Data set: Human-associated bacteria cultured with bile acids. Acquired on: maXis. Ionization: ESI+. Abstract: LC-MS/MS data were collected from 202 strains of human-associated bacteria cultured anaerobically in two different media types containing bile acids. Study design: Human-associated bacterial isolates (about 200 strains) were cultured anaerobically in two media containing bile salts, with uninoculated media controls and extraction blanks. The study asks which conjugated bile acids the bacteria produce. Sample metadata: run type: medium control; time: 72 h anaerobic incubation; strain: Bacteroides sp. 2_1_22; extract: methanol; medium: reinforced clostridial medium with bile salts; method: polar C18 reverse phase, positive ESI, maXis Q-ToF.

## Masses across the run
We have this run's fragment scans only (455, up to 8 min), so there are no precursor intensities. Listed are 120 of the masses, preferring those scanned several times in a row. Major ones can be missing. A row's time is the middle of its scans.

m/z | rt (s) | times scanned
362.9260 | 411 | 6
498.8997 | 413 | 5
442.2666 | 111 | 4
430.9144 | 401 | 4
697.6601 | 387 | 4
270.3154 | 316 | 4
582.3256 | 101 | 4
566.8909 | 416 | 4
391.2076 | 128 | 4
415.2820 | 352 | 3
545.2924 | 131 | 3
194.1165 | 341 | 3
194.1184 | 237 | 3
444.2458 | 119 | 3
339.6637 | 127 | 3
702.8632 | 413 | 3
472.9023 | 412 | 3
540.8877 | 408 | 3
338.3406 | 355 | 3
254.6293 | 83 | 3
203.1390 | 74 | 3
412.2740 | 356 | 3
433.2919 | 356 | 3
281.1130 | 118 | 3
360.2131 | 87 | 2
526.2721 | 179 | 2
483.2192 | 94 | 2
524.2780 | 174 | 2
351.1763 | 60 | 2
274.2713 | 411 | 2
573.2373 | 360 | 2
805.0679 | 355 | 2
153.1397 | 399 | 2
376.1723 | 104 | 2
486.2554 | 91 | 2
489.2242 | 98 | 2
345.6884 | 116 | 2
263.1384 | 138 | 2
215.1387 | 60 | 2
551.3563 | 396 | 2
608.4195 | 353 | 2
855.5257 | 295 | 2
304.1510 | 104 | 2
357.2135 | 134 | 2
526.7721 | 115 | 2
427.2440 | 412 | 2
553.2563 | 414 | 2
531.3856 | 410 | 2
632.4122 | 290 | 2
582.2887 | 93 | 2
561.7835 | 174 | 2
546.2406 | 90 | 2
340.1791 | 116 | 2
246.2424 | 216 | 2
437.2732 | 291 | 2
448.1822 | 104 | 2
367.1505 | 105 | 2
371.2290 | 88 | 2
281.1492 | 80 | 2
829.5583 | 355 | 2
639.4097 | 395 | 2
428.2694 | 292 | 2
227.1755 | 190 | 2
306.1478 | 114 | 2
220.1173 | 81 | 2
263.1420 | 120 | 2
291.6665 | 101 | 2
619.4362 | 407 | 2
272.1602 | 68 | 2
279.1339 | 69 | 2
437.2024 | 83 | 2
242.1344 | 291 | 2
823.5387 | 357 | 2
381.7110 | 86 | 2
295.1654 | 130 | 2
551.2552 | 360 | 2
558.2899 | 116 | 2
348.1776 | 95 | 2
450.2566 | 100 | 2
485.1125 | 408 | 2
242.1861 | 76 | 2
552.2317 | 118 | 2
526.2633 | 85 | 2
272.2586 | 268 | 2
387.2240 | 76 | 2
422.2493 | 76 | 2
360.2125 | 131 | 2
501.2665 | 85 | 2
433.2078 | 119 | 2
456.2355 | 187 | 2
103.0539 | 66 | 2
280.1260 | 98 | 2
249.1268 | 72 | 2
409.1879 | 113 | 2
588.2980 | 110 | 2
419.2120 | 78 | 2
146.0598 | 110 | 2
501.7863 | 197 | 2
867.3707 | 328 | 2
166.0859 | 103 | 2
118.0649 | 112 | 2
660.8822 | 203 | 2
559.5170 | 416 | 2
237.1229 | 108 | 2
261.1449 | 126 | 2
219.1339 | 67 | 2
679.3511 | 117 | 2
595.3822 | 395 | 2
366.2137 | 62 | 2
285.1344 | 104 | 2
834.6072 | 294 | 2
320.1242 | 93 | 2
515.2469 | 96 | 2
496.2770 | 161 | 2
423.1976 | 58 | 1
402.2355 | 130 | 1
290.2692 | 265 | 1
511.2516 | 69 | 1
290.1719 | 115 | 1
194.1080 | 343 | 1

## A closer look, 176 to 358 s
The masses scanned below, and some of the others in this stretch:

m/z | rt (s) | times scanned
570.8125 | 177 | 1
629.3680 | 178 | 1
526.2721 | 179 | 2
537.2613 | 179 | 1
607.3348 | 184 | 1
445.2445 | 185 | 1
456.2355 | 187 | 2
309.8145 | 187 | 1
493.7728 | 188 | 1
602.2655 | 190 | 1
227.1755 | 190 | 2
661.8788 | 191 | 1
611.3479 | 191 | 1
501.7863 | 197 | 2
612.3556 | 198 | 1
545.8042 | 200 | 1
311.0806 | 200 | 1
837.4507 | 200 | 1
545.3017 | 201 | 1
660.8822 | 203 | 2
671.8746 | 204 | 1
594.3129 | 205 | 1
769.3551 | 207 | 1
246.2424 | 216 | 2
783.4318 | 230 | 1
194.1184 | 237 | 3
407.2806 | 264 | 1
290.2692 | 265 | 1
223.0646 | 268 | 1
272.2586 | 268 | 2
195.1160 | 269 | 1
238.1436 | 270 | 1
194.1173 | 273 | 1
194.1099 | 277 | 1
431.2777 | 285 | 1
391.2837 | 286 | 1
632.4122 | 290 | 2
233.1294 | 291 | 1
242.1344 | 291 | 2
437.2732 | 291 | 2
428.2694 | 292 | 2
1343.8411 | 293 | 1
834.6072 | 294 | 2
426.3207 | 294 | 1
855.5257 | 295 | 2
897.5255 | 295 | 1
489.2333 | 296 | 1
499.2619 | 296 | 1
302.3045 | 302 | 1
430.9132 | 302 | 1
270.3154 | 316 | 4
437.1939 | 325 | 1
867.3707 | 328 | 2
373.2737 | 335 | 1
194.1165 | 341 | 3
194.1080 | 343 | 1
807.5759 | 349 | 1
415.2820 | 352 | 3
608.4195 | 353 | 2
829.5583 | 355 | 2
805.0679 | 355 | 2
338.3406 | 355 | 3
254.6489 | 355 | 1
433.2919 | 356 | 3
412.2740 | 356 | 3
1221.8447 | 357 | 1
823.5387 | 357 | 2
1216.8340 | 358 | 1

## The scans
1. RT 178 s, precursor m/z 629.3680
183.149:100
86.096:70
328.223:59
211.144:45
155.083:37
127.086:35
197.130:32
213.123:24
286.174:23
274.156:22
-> Tentative composition C32H49N6O7+. This scan alone may not settle the call. (p = 0.72).
Peaks:
86.096 C5H12N+
127.086 C6H11N2O+
183.149 C10H19N2O+
197.130 C10H17N2O2+
211.144 C11H19N2O2+
213.123 C10H17N2O3+
286.174 C8H24N5O6+
328.223 C16H30N3O4+
Chance of each structure for C32H48N6O7 [M+H]+:
CCC(C)C(NC(=O)C1CCCN1C(=O)C(Cc1ccccc1)NC(=O)C1CCCN1C(=O)CN)C(=O)NC(C(=O)O)C(C)C 0.09
CCC(C)C(NC(=O)C(NC(=O)C1CCCN1C(=O)C(Cc1ccccc1)NC(=O)C1CCCN1C(=O)CN)C(C)C)C(=O)O 0.04
none of these 0.87

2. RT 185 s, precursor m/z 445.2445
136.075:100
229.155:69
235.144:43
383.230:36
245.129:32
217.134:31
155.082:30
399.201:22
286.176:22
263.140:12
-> Mass differences fit C2H6O to 399.201. Formula candidates: C23H33N4O5+, score 0.12.

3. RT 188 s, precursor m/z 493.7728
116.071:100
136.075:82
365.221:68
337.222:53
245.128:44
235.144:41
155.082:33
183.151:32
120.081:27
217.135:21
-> Fragments with one fitting formula: 120.081 C8H10N+, 116.071 C5H10NO2+. Often a marker: 120.081 (phenylalanine immonium); isomers are possible.

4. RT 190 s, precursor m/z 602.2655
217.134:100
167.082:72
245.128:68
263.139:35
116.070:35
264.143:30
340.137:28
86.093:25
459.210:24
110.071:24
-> Ion C29H40N5O7S+, likely [M+H]+ of C29H39N5O7S; structure open. This scan alone may not settle the call. (p = 0.88).
Peaks:
110.071 C5H8N3+
116.070 C5H10NO2+
167.082 C8H11N2O2+
217.134 C13H17N2O+
245.128 C14H17N2O2+
263.139 C14H19N2O3+
340.137 C20H22NO2S+
Chance of each structure for C29H39N5O7S [M+H]+:
CSCCC(NC(=O)C1CCC(=O)N1)C(=O)N1CCCC1C(=O)NC(Cc1ccccc1)C(=O)N1CCCC1C(=O)O (in silico) 0.18
none of these 0.82

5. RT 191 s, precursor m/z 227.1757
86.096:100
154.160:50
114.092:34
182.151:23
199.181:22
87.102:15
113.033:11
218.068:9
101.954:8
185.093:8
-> Ion C12H23N2O2+, likely [M+H]+ of C12H22N2O2; structure open. (p = 0.91). Likely class: Carboxylic acids and derivatives. This scan alone may not settle the call.
Peaks:
86.096 C5H12N+ (loss of C7H11NO2)
114.092 C6H12NO+ (loss of C6H11NO)
154.160 C10H20N+ (loss of C2H3NO2)
199.181 C11H23N2O+ (loss of CO)
Chance of each structure for C12H22N2O2 [M+H]+:
Cyclo(L-leucyl-leucyl), CC(C)CC1NC(=O)C(CC(C)C)NC1=O 0.30
Cyclo-(Leu-Ile), CCC(C)C1N=C(O)C(CC(C)C)N=C1O 0.09
cyclo(L-isoleucyl-isoleucyl), CCC(C)C1NC(=O)C(C(C)CC)NC1=O 0.05
none of these 0.56

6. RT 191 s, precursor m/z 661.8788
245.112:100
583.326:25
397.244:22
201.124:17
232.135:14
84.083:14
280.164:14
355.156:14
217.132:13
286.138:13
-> Unassigned.

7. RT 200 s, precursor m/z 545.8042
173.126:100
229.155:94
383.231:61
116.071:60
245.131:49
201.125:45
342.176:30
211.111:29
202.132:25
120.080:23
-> Fragments with one fitting formula: 120.080 C8H10N+, 116.071 C5H10NO2+. Often a marker: 120.080 (phenylalanine immonium); isomers are possible.

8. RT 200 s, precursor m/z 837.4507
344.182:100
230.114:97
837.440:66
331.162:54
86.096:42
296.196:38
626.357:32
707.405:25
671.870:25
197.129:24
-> Fragments with one fitting formula: 86.096 C5H12N+. Often a marker: 86.096 (leucine or isoleucine immonium); isomers are possible.

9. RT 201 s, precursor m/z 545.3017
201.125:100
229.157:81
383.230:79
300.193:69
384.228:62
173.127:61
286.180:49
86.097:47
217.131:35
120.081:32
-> Fragments with one fitting formula: 120.081 C8H10N+, 86.097 C5H12N+. Often a marker: 120.081 (phenylalanine immonium), 86.097 (leucine or isoleucine immonium); isomers are possible.

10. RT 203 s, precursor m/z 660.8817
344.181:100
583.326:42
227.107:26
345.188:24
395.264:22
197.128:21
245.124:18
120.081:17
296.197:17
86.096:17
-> Fragments with one fitting formula: 120.081 C8H10N+, 86.096 C5H12N+. Often a marker: 120.081 (phenylalanine immonium), 86.096 (leucine or isoleucine immonium); isomers are possible.

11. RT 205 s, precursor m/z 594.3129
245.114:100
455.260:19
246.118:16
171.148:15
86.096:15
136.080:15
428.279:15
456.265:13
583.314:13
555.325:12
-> Fragments with one fitting formula: 86.096 C5H12N+.

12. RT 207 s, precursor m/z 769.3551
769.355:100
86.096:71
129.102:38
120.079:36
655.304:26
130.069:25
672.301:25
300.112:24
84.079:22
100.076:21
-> Tentative composition C39H50N6NaO9+. This ion alone may not settle the call. (p = 0.74).
Peaks:
86.096 C5H12N+
100.076 C5H10NO+
129.102 C6H13N2O+
769.355 precursor

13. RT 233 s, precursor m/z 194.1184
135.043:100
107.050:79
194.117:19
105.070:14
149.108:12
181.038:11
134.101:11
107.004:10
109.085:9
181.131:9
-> Ion formula C11H16NO2+; adduct and structure open. This scan alone may not settle the call. (p = 0.98).
Peaks:
105.070 C8H9+ (loss of C3H7NO2)
135.043 C8H7O2+ (loss of C3H9N)
194.117 precursor
Chance of each structure for C11H16NO2 [M]+:
(4-carboxyphenyl)methyl-trimethylazanium, C[N+](C)(C)Cc1ccc(C(=O)O)cc1 0.24
none of these 0.76

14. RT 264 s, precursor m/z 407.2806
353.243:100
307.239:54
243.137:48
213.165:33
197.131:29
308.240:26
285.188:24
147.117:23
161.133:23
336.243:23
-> Ion formula C24H39O5+; adduct and structure open.

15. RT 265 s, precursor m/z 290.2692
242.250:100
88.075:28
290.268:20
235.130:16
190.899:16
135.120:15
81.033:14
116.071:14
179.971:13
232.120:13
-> Ion formula C16H36NO3+; adduct and structure open. This scan alone may not settle the call.

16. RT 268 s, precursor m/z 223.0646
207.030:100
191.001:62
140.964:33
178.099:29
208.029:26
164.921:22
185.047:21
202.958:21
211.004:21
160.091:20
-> Tentative composition C9H19S3+. This scan alone may not settle the call. Much of the strong signal is not assigned to this ion.

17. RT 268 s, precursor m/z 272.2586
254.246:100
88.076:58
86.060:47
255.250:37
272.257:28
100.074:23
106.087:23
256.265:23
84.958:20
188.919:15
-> Ion C16H34NO2+, likely [M+H]+ of C16H33NO2; structure open.

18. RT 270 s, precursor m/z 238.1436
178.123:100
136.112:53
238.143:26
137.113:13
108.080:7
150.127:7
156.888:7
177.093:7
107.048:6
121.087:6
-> Ion C13H20NO3+, likely [M+H]+ of C13H19NO3; structure open. This scan alone may not settle the call. (p = 0.82).
Peaks:
108.080 C7H10N+ (loss of C6H10O3)
136.112 C9H14N+ (loss of C4H6O3)
178.123 C11H16NO+ (loss of C2H4O2)
238.143 precursor

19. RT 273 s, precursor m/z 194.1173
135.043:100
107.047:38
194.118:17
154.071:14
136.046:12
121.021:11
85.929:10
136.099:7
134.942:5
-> Ion formula C11H16NO2+; adduct and structure open. This scan alone may not settle the call.

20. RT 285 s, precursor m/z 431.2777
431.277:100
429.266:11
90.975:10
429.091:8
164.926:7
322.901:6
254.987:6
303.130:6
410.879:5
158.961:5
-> Ion formula C24H40NaO5+; adduct and structure open. This scan alone may not settle the call.

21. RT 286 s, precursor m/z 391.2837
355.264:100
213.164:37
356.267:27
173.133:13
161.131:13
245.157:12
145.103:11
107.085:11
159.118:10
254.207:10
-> Ion formula C24H39O4+; adduct and structure open. (p = 0.98). Likely class: Steroids and steroid derivatives. This scan alone may not settle the call.
Peaks:
107.085 C8H11+
173.133 C13H17+
213.164 C16H21+ (loss of C8H18O4)
355.264 C24H35O2+ (loss of 2 H2O)

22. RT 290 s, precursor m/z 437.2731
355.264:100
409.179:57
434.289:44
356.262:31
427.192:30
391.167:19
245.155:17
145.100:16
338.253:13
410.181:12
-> Tentative composition C25H41O4S+. This scan alone may not settle the call. Much of the strong signal is not assigned to this ion.

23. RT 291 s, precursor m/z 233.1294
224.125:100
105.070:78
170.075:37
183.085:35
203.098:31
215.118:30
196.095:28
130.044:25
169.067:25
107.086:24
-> Mass differences fit H2O to 215.118. Fragments with one fitting formula: 107.086 C8H11+, 105.070 C8H9+.

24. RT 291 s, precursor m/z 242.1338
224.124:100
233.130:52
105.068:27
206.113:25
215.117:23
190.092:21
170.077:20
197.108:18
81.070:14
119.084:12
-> Mass differences fit H2O to 224.124, 2 H2O to 206.113. Fragments with one fitting formula: 81.070 C6H9+.

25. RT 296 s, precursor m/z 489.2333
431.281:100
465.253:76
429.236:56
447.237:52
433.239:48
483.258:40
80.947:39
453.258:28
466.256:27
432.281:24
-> Mass differences fit HCl to 453.258.

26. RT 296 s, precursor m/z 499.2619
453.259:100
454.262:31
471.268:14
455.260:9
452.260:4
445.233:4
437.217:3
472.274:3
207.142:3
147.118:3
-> Mass differences fit CO to 471.268. Formula candidates: C28H39N2O4S+, score 0.57. If right, neutral C28H38N2O4S, [M+H]+. Under C28H39N2O4S+: assigned ions: 471.268 C27H39N2O3S+, 453.259 C27H37N2O2S+.

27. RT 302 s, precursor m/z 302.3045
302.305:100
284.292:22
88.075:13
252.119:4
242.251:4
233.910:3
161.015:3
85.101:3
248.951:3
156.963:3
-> Ion C18H40NO2+, likely [M+H]+ of C18H39NO2; structure open.

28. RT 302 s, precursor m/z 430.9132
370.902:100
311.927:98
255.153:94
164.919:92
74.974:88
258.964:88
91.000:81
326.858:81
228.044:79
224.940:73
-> Likely salt cluster ion. (p = 0.65)

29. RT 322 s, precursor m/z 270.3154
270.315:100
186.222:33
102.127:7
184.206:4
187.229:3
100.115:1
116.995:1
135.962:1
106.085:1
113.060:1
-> Ion formula C18H40N+; adduct and structure open. (p = 0.93). Likely class: Organonitrogen compounds. This scan alone may not settle the call.
Peaks:
102.127 C6H16N+ (loss of C12H24)
184.206 C12H26N+ (loss of C6H14)
186.222 C12H28N+ (loss of C6H12)
270.315 precursor

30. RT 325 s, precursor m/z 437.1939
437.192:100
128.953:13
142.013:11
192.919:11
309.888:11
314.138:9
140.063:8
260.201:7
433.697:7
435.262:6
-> Tentative composition C24H30NaO6+. This scan alone may not settle the call.

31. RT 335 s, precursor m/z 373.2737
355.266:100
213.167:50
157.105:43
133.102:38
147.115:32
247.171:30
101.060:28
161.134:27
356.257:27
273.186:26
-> Ion formula C24H37O3+; adduct and structure open. Much of the strong signal is not assigned to this ion.

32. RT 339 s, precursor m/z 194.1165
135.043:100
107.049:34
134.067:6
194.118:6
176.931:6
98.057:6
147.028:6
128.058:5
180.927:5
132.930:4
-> Ion formula C11H16NO2+; adduct and structure open. This scan alone may not settle the call. (p = 0.95).
Peaks:
107.049 C7H7O+ (loss of C4H9NO)
135.043 C8H7O2+ (loss of C3H9N)
194.118 precursor

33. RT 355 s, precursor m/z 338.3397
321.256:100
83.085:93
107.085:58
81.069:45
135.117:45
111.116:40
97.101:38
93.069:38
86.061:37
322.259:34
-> Tentative composition C22H44NO+. This scan alone may not settle the call.

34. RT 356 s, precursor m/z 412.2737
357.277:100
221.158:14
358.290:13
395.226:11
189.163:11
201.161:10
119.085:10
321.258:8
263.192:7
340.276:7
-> Fragments with one fitting formula: 119.085 C9H11+.

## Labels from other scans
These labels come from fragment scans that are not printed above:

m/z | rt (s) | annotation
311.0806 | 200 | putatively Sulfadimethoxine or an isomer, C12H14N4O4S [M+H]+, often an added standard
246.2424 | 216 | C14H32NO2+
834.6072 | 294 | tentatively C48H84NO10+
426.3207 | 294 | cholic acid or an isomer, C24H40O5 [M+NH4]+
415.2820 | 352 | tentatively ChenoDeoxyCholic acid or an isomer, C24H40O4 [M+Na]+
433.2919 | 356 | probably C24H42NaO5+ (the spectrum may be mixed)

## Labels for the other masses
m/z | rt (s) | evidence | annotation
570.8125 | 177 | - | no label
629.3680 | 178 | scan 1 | tentatively C32H49N6O7+
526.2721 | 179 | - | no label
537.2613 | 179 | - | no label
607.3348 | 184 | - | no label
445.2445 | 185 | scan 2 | no label
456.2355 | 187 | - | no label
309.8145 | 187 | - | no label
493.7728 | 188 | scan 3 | no label
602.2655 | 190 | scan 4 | probably C29H39N5O7S [M+H]+
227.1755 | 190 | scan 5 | probably C12H22N2O2 [M+H]+
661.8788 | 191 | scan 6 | no label
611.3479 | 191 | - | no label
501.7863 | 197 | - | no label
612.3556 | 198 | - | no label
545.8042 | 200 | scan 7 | no label
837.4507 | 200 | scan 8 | no label
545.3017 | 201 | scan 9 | no label
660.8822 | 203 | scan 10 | no label
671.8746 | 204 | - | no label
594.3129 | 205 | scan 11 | no label
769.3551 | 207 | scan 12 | tentatively C39H50N6NaO9+
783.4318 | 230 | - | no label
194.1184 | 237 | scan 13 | probably C11H16NO2+
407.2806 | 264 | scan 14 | probably C24H39O5+
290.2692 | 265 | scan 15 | probably C16H36NO3+
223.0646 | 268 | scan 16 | tentatively C9H19S3+ (the spectrum may be mixed)
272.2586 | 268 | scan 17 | probably C16H33NO2 [M+H]+
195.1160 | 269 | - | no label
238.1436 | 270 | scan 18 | probably C13H19NO3 [M+H]+
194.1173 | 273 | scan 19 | probably C11H16NO2+
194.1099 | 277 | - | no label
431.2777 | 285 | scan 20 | probably C24H40NaO5+
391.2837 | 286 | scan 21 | probably C24H39O4+
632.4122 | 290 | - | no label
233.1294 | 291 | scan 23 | no label
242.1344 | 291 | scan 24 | no label
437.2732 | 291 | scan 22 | tentatively C25H41O4S+ (the spectrum may be mixed)
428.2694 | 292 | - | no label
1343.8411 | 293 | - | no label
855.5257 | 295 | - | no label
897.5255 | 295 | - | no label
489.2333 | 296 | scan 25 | no label
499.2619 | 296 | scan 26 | no label
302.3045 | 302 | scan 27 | probably C18H39NO2 [M+H]+
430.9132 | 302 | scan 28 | probably a salt cluster ion
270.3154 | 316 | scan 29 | probably C18H40N+
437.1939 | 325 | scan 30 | tentatively C24H30NaO6+
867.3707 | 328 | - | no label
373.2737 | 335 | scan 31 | probably C24H37O3+ (the spectrum may be mixed)
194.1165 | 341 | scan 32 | probably C11H16NO2+
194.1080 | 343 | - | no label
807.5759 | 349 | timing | probably [2M+Na]+ of the molecule that gives 415.2820 (tentatively ChenoDeoxyCholic acid or an isomer)
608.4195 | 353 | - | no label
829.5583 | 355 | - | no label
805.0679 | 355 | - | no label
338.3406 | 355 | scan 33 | tentatively C22H44NO+
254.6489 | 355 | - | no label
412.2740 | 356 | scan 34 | no label
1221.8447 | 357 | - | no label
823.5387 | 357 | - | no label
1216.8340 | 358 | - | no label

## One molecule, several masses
- At 352 s, 2 masses probably come from one molecule, tentatively ChenoDeoxyCholic acid or an isomer (C24H40O4): 415.2820 [M+Na]+ and 807.5759 [2M+Na]+.